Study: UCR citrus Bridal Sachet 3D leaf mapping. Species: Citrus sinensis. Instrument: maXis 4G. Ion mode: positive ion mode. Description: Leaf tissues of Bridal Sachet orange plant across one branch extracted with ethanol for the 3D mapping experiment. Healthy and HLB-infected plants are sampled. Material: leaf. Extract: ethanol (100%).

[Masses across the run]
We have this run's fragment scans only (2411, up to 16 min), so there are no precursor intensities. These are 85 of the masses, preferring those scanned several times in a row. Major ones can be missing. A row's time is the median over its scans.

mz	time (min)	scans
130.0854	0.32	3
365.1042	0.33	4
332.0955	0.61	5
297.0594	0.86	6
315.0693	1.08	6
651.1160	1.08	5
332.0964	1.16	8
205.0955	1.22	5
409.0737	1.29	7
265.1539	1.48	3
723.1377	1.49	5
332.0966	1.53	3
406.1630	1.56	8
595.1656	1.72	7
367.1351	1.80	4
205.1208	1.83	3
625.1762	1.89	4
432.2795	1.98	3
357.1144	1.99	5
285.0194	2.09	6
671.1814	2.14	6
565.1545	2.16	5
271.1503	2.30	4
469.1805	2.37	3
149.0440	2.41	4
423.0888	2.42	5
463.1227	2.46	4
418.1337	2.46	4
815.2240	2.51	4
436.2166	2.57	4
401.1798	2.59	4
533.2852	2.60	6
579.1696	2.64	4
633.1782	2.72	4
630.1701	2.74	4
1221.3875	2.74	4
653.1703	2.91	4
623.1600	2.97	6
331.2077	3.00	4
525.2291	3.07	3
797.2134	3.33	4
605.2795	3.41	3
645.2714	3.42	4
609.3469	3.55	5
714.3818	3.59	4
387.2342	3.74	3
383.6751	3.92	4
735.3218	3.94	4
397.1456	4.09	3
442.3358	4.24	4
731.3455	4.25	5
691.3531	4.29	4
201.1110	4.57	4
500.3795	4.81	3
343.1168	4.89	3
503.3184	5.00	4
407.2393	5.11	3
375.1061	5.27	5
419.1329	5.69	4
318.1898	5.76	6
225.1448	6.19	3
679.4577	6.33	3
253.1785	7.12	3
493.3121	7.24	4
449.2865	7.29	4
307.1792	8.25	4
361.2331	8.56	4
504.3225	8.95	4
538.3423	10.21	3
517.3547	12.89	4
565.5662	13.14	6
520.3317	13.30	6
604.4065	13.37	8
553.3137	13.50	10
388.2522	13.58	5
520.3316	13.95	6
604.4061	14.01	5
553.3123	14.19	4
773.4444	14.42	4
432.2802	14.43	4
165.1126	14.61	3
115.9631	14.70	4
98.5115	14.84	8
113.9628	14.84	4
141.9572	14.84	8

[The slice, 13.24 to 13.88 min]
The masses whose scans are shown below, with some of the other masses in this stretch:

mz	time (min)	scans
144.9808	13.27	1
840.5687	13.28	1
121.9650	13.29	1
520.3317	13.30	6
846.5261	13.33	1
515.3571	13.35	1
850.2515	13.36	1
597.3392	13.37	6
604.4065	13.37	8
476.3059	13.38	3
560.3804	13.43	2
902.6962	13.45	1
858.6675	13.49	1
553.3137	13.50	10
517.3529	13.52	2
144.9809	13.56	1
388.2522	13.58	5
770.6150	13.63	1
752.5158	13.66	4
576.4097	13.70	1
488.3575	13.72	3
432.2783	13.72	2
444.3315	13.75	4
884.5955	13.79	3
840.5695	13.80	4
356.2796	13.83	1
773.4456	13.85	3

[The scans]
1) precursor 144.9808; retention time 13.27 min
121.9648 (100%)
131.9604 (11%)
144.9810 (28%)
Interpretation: Reads as inorganic or metal-containing ion. Confidence 0.80.

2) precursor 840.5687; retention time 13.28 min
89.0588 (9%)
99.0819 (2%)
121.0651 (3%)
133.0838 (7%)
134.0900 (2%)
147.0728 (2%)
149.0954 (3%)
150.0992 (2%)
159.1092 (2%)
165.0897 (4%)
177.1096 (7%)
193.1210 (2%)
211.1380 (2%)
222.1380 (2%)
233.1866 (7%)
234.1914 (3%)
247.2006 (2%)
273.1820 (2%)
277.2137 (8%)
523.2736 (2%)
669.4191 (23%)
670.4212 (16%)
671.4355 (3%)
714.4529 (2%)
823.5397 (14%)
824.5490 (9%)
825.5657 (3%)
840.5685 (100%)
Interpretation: The ion is C42H82NO15+. This scan alone may not settle the call.

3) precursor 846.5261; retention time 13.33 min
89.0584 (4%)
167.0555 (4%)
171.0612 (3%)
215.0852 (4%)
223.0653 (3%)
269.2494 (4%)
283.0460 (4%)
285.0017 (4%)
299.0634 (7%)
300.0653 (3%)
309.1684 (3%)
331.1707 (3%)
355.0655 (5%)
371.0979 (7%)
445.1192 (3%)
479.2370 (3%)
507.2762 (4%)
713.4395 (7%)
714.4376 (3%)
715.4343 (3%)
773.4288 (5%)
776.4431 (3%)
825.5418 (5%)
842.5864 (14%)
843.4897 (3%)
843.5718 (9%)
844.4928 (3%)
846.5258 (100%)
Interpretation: Ion formula probably C36H80NO20+. Another ion of the same compound would help confirm this.

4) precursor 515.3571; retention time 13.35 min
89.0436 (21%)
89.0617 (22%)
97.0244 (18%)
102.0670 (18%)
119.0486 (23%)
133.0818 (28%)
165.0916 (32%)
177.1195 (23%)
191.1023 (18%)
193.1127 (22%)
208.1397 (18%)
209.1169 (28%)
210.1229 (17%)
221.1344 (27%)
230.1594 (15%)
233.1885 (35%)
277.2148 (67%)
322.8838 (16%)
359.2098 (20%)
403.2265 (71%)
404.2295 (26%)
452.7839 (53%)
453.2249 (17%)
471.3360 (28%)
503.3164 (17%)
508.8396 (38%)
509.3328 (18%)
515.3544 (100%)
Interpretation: Ion formula probably C28H51O8+. Much of the strong signal is not assigned to this ion.

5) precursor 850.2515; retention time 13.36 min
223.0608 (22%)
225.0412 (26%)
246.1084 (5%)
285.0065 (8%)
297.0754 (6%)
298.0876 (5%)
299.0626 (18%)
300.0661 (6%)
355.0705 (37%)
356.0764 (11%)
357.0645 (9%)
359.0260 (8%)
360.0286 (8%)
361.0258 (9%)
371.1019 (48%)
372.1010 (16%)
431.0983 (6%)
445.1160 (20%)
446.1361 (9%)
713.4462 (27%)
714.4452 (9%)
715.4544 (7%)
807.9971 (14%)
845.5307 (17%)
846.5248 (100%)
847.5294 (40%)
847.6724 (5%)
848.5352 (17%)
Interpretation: Reads as siloxane background ion. This scan alone may not settle the call. Confidence 0.93.

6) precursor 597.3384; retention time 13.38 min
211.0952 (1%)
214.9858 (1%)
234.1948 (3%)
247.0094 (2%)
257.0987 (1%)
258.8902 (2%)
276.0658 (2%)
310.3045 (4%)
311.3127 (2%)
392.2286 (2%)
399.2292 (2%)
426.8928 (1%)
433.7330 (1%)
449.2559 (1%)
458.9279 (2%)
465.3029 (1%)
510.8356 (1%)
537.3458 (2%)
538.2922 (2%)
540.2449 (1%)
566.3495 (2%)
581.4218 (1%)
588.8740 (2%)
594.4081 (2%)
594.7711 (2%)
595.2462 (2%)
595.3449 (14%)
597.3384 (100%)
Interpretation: Ion formula probably C30H54KO9+. Another ion of the same compound would help confirm this.

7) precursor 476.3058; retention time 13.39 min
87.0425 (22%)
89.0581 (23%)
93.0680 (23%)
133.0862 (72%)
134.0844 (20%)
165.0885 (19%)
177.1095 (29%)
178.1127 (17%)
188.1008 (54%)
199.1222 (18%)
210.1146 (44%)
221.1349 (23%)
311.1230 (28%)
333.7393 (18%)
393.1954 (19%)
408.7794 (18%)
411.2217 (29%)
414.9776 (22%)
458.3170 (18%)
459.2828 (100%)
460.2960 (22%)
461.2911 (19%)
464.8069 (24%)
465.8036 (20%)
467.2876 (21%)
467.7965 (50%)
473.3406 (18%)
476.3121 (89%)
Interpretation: By mass alone: 89.0581 C4H9O2+, 87.0425 C4H7O2+. No confident formula. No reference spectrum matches.

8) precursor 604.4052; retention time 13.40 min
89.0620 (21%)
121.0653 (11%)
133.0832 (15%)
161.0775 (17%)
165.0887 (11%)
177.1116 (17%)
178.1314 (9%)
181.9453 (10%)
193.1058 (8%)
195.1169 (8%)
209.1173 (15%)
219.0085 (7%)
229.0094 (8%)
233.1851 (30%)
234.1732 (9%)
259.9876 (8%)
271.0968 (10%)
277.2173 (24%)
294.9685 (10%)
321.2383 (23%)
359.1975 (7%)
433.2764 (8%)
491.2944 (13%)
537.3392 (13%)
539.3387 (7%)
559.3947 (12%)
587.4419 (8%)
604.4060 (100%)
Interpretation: Ion formula probably C28H62NO10S+. The call may need more than this one scan.

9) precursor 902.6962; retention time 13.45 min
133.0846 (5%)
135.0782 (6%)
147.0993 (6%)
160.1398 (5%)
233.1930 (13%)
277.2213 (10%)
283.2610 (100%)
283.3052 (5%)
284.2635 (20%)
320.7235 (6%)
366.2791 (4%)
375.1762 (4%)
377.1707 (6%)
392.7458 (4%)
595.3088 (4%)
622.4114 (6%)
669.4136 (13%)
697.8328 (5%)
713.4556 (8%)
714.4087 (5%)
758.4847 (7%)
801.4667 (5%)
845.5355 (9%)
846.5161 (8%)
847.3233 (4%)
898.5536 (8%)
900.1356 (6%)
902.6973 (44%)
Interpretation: Ion formula probably C50H96NO12+. This scan alone may not settle the call. Confidence 0.79.
Fragment ions:
902.6973 C50H96NO12+ precursor
622.4114 C31H60NO11+
377.1707 C24H25O4+
375.1762 C21H27O6+
366.2791 C25H36NO+
283.2610 C18H35O2+

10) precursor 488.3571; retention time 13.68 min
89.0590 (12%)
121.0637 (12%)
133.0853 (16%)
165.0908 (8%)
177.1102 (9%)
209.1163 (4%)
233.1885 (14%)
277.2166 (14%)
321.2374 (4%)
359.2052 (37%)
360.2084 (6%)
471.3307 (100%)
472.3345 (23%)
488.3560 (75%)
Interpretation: [M+NH4]+ of C26H46O7, probably CC(C)(C)CC(C)(C)c1ccc(OCCOCCOCCOCCOCCOCCO)cc1. Confidence 0.77.
Candidates for C26H46O7 [M+NH4]+, with the chance of each:
CC(C)(C)CC(C)(C)c1ccc(OCCOCCOCCOCCOCCOCCO)cc1 (0.77)
not listed (0.23)
Fragment ions:
488.3560 C26H50NO7+ precursor
471.3307 C26H47O7+ loss of NH3
359.2052 C18H31O7+ loss of C8H19N
233.1885 C16H25O+
209.1163 C12H17O3+
165.0908 C10H13O2+
121.0637 C8H9O+

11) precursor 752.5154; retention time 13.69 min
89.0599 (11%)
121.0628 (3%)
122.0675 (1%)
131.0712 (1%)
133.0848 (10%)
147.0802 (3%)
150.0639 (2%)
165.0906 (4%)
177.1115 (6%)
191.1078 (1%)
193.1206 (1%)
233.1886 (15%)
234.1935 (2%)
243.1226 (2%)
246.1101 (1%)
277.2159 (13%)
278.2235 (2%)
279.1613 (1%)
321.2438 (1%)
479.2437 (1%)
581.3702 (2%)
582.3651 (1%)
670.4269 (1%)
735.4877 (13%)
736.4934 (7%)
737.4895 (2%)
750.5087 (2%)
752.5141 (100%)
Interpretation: [M+NH4]+ of C38H70O13; a weak lead is CC(C)(C)CC(C)(C)c1ccc(OCCOCCOCCOCCOCCOCCOCCOCCOCCOCCOCCOCCO)cc1 or something close to it. Confidence 0.52.
Candidates for C38H70O13 [M+NH4]+, with the chance of each:
CC(C)(C)CC(C)(C)c1ccc(OCCOCCOCCOCCOCCOCCOCCOCCOCCOCCOCCOCCO)cc1 (0.47)
CCCCCCCCc1ccc(OCCOCCOCCOCCOCCOCCOCCOCCOCCOCCOCCOCCO)cc1 (0.12)
not listed (0.41)
Fragment ions:
735.4877 C38H71O13+ loss of NH3
479.2437 C22H39O11+
321.2438 C23H31N+•
278.2235 C18H30O2+•
277.2159 C18H29O2+
246.1101 C14H16NO3+
243.1226 C12H19O5+
233.1886 C16H25O+
193.1206 C12H17O2+
177.1115 C8H17O4+
165.0906 C10H13O2+
147.0802 C10H11O+
133.0848 C6H13O3+
89.0599 C4H9O2+

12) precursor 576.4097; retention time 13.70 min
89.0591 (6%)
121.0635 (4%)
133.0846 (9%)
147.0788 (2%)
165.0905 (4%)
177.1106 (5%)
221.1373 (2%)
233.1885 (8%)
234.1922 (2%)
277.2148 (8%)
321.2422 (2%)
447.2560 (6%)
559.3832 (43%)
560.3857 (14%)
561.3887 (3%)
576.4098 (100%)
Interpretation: [M+NH4]+ of C30H54O9, probably Anapoe-X-114, CC(C)(C)CC(C)(C)c1ccc(OCCOCCOCCOCCOCCOCCOCCOCCO)cc1. Confidence 0.75. Class: Benzene and substituted derivatives.
Candidates for C30H54O9 [M+NH4]+, with the chance of each:
Anapoe-X-114, CC(C)(C)CC(C)(C)c1ccc(OCCOCCOCCOCCOCCOCCOCCOCCO)cc1 (0.75)
CCCCCCCCc1ccc(OCCOCCOCCOCCOCCOCCOCCOCCO)cc1 (0.04)
not listed (0.21)
Fragment ions:
576.4098 C30H58NO9+ precursor
559.3832 C30H55O9+ loss of NH3
447.2560 C22H39O9+ loss of C8H19N
277.2148 C18H29O2+
233.1885 C16H25O+
221.1373 C10H21O5+
177.1106 C8H17O4+
165.0905 C10H13O2+
147.0788 C10H11O+
133.0846 C6H13O3+
121.0635 C8H9O+
89.0591 C4H9O2+

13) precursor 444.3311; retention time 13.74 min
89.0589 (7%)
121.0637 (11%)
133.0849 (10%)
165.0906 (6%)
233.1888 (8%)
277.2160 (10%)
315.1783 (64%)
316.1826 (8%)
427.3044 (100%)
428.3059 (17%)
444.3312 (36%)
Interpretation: [M+NH4]+ of C24H42O6, probably CC(C)(C)CC(C)(C)c1ccc(OCCOCCOCCOCCOCCO)cc1. Confidence 0.75.
Candidates for C24H42O6 [M+NH4]+, with the chance of each:
CC(C)(C)CC(C)(C)c1ccc(OCCOCCOCCOCCOCCO)cc1 (0.75)
CCCCCC(C)(C)c1ccc(OCCOCCOCCOCCOCCO)cc1 (0.05)
not listed (0.20)
Fragment ions:
444.3312 C24H46NO6+ precursor
427.3044 C24H43O6+ loss of NH3
315.1783 C16H27O6+ loss of C8H19N
233.1888 C16H25O+
165.0906 C10H13O2+
121.0637 C8H9O+

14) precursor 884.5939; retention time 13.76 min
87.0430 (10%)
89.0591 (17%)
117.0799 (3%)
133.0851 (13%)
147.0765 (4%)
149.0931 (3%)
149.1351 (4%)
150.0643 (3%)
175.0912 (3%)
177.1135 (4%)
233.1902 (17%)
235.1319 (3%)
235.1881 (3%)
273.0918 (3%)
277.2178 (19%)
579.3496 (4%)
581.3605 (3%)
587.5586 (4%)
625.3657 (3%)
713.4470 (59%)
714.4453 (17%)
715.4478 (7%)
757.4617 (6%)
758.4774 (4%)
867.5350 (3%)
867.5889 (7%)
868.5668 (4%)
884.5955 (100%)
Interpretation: By mass alone: 89.0591 C4H9O2+, 87.0430 C4H7O2+. No confident formula. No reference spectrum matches.

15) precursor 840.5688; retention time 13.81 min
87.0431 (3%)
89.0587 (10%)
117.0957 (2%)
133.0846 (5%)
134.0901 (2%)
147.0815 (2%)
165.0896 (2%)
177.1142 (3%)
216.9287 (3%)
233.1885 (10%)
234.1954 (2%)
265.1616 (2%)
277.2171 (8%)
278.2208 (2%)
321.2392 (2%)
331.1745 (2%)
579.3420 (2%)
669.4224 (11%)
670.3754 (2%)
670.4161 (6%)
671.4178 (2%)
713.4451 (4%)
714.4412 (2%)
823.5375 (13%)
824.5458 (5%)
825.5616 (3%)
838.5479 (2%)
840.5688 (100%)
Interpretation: The ion is C42H82NO15+. This scan alone may not settle the call. Confidence 0.91.
Fragment ions:
840.5688 C42H82NO15+ precursor
823.5375 C42H79O15+ loss of NH3
331.1745 C16H27O7+
321.2392 C20H33O3+
265.1616 C12H25O6+
234.1954 C16H26O+•
233.1885 C16H25O+
177.1142 C11H15NO+•
165.0896 C10H13O2+
133.0846 C6H13O3+
89.0587 C4H9O2+
87.0431 C4H7O2+

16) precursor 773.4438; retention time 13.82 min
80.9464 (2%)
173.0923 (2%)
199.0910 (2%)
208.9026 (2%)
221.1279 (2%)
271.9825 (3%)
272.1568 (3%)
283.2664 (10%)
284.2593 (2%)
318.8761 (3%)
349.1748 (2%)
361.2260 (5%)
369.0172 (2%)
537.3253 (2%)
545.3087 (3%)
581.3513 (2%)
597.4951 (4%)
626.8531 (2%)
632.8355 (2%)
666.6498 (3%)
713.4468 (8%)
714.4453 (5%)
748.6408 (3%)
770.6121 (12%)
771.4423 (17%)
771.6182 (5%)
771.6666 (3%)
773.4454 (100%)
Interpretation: Ion formula probably C41H66NaO12+. This scan alone may not settle the call.

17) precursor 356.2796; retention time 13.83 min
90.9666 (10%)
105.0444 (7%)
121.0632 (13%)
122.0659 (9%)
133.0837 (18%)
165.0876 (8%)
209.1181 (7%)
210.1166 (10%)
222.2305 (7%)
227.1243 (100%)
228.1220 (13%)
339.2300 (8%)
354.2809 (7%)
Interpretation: The ion is C20H38NO4+. This scan alone may not settle the call. Much of the strong signal is not assigned to this ion.

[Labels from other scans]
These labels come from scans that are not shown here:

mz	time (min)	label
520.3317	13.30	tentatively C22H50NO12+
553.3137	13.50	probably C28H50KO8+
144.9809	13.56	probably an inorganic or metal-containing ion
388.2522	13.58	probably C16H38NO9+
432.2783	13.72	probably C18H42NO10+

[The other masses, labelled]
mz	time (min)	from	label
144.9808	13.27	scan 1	probably an inorganic or metal-containing ion
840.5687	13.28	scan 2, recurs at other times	probably C42H82NO15+ (perhaps background, or a peak's tail)
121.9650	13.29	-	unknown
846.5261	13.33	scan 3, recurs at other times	tentatively C36H80NO20+ (perhaps background, or a peak's tail)
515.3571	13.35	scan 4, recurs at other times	tentatively C28H51O8+ (the spectrum may be mixed) (perhaps background, or a peak's tail)
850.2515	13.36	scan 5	probably a siloxane background ion
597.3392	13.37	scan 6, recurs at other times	tentatively C30H54KO9+ (perhaps background, or a peak's tail)
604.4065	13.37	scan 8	tentatively C28H62NO10S+
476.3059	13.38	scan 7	unknown
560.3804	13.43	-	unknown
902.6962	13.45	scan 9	tentatively C50H96NO12+
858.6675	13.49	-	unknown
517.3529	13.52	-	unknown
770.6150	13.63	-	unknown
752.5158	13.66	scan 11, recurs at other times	tentatively CC(C)(C)CC(C)(C)c1ccc(OCCOCCOCCOCCOCCOCCOCCOCCOCCOCCOCCOCCO)cc1 or an isomer, C38H70O13 [M+NH4]+, usually a lab contaminant (perhaps background, or a peak's tail)
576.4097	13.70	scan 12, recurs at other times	likely Anapoe-X-114, C30H54O9 [M+NH4]+, usually a lab contaminant (perhaps background, or a peak's tail)
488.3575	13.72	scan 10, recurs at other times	likely CC(C)(C)CC(C)(C)c1ccc(OCCOCCOCCOCCOCCOCCO)cc1, C26H46O7 [M+NH4]+, usually a lab contaminant (perhaps background, or a peak's tail)
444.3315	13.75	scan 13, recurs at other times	likely CC(C)(C)CC(C)(C)c1ccc(OCCOCCOCCOCCOCCO)cc1, C24H42O6 [M+NH4]+, usually a lab contaminant (perhaps background, or a peak's tail)
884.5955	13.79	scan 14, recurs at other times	unknown (perhaps background, or a peak's tail)
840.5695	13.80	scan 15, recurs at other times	probably C42H82NO15+ (perhaps background, or a peak's tail)
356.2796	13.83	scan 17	probably C20H38NO4+ (the spectrum may be mixed)
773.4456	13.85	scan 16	tentatively C41H66NaO12+